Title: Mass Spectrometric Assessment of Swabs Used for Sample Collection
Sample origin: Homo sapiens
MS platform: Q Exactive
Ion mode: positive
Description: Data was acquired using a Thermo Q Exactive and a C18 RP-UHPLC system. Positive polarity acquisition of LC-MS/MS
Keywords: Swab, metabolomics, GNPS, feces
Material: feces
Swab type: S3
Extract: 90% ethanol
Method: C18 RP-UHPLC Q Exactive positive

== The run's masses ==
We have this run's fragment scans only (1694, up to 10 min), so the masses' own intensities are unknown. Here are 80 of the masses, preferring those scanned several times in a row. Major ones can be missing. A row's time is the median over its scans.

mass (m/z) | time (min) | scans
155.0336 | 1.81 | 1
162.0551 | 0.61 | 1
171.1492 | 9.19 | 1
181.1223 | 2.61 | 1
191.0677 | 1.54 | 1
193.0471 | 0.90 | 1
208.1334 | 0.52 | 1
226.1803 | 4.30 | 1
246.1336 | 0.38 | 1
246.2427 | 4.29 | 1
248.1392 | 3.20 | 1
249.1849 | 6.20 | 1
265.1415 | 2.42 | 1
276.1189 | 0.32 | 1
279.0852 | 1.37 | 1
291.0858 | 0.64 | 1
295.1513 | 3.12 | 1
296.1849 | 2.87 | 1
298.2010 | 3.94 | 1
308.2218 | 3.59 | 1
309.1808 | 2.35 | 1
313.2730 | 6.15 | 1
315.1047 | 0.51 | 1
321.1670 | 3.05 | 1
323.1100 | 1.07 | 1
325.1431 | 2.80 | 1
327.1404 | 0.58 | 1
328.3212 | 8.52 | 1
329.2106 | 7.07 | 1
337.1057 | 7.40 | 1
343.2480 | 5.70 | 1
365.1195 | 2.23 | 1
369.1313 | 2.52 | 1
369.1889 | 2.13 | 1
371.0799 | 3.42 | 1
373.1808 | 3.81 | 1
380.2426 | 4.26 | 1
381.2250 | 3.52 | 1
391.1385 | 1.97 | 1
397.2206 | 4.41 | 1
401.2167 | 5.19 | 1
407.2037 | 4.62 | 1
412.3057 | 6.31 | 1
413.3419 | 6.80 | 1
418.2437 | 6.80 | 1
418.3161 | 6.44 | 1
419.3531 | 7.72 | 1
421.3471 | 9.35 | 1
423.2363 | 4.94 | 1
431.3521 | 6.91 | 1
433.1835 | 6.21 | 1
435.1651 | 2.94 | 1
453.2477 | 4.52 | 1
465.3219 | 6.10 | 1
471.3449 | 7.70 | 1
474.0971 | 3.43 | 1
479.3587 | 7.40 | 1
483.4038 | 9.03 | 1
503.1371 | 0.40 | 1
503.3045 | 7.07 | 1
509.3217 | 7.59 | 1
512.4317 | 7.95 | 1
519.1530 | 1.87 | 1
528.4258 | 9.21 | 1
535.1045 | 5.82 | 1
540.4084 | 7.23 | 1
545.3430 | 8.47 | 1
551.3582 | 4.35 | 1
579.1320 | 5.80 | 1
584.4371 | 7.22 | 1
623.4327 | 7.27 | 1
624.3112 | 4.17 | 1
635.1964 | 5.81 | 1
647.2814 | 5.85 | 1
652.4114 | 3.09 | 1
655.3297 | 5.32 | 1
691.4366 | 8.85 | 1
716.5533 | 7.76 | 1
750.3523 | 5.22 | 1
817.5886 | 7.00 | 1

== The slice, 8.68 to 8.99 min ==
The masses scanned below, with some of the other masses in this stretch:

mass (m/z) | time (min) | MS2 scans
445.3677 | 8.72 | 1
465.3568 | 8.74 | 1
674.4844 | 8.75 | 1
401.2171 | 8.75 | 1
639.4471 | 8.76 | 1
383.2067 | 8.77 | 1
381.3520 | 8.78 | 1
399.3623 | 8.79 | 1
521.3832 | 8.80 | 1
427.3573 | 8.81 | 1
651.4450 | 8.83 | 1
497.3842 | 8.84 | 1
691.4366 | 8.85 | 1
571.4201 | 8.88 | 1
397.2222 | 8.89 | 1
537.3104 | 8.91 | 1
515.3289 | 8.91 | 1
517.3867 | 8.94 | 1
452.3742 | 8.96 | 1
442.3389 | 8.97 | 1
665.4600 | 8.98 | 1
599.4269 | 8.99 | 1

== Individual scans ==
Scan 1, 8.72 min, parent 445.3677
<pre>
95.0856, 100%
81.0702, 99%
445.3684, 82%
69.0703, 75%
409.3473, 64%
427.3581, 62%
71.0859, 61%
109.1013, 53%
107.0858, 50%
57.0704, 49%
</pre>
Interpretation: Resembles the [M+H]+ spectrum of cholestan-6-oxo-3,5-diol (LMST01010126) (CC(C)CCCC(C)C1CCC2C3CC(=O)C4(O)CC(O)CCC4(C)C3CCC12C, m/z 419.3520); the precursor differs by +C2H2. Ion C29H49O3+, neutral C29H48O3. Likely change: C2H2 more (two carbons and a double bond). The link is tentative.
Peak assignments: 57.0704: C4H9+ | 69.0703: C5H9+ | 71.0859: C5H11+ | 81.0702: C6H9+ | 95.0856: C7H11+ | 107.0858: C8H11+ | 109.1013: C8H13+ | 409.3473: C29H45O+ (loss of 2 H2O) | 427.3581: C29H47O2+ (loss of H2O) | 445.3684: precursor

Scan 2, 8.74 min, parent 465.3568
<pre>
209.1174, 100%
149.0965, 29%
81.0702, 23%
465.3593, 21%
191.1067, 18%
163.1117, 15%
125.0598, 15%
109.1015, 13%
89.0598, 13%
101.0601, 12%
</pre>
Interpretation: Tentative composition C28H49O5+. A better scan would help confirm this. Estimated probability 0.90.
Peak assignments: 81.0702: C6H9+ | 101.0601: C5H9O2+ | 109.1015: C8H13+ | 125.0598: C7H9O2+ | 149.0965: C10H13O+ | 163.1117: C11H15O+ | 191.1067: C12H15O2+ | 209.1174: C12H17O3+ | 465.3593: precursor

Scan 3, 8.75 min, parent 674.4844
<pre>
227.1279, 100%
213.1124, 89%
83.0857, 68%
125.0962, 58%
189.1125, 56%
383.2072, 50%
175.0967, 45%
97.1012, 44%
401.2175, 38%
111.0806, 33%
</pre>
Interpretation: Tentative composition C36H68NO10+.
Peak assignments: 83.0857: C6H11+ | 97.1012: C7H13+ | 111.0806: C7H11O+ | 175.0967: C8H15O4+ | 189.1125: C9H17O4+ | 213.1124: C11H17O4+ | 227.1279: C12H19O4+ | 401.2175: C20H33O8+

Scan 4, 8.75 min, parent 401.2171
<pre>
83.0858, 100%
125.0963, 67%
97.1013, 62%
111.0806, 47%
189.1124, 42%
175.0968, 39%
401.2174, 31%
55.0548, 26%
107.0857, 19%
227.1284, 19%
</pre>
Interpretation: Tentative composition C20H33O8+. Estimated probability 0.70.
Peak assignments: 55.0548: C4H7+ | 83.0858: C6H11+ | 97.1013: C7H13+ | 107.0857: C8H11+ | 111.0806: C7H11O+ | 175.0968: C8H15O4+ | 189.1124: C9H17O4+ | 227.1284: C12H19O4+ | 401.2174: precursor

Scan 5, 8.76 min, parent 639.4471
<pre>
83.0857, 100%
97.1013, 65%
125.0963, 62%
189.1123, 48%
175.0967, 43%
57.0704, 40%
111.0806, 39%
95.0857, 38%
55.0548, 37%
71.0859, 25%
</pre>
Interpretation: Tentative composition C36H63O9+.
Peak assignments: 55.0548: C4H7+ | 57.0704: C4H9+ | 71.0859: C5H11+ | 83.0857: C6H11+ | 95.0857: C7H11+ | 97.1013: C7H13+ | 111.0806: C7H11O+ | 175.0967: C8H15O4+ | 189.1123: C9H17O4+

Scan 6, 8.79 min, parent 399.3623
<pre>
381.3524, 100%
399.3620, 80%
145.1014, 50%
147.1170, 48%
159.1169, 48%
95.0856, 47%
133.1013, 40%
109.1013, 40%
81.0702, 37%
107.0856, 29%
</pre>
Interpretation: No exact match. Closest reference: 7alpha-Hydroxycholesterol, CC(C)CCCC(C)C1CCC2C3C(O)C=C4CC(O)CCC4(C)C3CCC12C ([M+H-H2O]+ 385.3465), shifted by +14.0157 (+CH2). That gives C28H47O+. Suggests one more CH2 (methylated form or homolog). Treat the relationship as a lead only.
Peak assignments: 81.0702: C6H9+ | 95.0856: C7H11+ | 107.0856: C8H11+ | 109.1013: C8H13+ | 133.1013: C10H13+ | 145.1014: C11H13+ | 147.1170: C11H15+ | 159.1169: C12H15+ | 381.3524: C28H45+ (loss of H2O) | 399.3620: precursor

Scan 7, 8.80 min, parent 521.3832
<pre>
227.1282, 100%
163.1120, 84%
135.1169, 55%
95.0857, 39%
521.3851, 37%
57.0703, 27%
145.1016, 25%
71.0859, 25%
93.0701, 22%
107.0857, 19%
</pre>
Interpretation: Tentative composition C31H53O6+. Estimated probability 0.81.
Peak assignments: 57.0703: C4H9+ | 71.0859: C5H11+ | 93.0701: C7H9+ | 95.0857: C7H11+ | 107.0857: C8H11+ | 135.1169: C10H15+ | 145.1016: C11H13+ | 163.1120: C11H15O+ | 227.1282: C12H19O4+ | 521.3851: precursor

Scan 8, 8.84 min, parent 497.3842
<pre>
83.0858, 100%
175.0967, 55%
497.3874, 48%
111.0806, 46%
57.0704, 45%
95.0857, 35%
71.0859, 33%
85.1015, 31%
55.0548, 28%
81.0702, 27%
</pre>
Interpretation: Tentative composition C29H53O6+. Estimated probability 0.63.
Peak assignments: 55.0548: C4H7+ | 57.0704: C4H9+ | 71.0859: C5H11+ | 81.0702: C6H9+ | 83.0858: C6H11+ | 85.1015: C6H13+ | 95.0857: C7H11+ | 111.0806: C7H11O+ | 175.0967: C8H15O4+ | 497.3874: precursor

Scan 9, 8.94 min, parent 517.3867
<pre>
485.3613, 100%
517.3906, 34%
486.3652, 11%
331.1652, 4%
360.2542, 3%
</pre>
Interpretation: Tentative composition C30H54NaO5+. Estimated probability 0.83.
Peak assignments: 485.3613: C29H50NaO4+ (loss of CH4O) | 517.3906: precursor
Structure candidates for C30H54O5 [M+Na]+, most likely first: COC(C)(C)CCCC(O)C1CCC2(C)C1C(O)CC1C3(C)CCC(O)C(C)(C)C3C(O)CC12C 0.10 | not listed 0.90

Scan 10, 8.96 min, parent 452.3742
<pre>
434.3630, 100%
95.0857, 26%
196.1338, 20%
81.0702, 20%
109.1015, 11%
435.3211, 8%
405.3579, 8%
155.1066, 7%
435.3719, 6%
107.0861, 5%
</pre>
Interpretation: Composition C27H50NO4+; not identified further. Estimated probability 0.92.
Peak assignments: 81.0702: C6H9+ | 95.0857: C7H11+ | 107.0861: C8H11+ | 109.1015: C8H13+ | 155.1066: C9H15O2+ | 196.1338: C11H18NO2+ | 434.3630: C27H48NO3+ (loss of H2O)

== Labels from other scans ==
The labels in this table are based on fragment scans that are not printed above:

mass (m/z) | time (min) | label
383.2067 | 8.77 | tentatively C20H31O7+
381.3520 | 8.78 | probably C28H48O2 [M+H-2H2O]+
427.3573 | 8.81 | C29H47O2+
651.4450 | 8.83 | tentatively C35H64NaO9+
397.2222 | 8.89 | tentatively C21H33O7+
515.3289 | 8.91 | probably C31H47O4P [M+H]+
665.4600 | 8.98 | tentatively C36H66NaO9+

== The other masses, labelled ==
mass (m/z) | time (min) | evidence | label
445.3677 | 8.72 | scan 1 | probably C29H48O3 [M+H]+
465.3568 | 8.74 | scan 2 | tentatively C28H49O5+
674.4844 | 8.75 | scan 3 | tentatively C36H68NO10+
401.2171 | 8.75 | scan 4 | tentatively C20H33O8+
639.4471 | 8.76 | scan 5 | tentatively C36H63O9+
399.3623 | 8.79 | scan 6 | C28H47O+
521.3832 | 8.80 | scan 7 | tentatively C31H53O6+
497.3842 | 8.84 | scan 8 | tentatively C29H53O6+
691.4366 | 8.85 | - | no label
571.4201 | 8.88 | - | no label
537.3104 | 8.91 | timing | probably [M+Na]+ of the molecule that gives 515.3289 (C31H47O4P)
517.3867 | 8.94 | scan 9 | tentatively C30H54NaO5+
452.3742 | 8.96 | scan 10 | C27H50NO4+
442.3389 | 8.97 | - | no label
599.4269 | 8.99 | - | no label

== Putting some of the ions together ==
- At 8.91 min, 2 masses probably come from one molecule, C31H47O4P: 515.3289 [M+H]+ and 537.3104 [M+Na]+.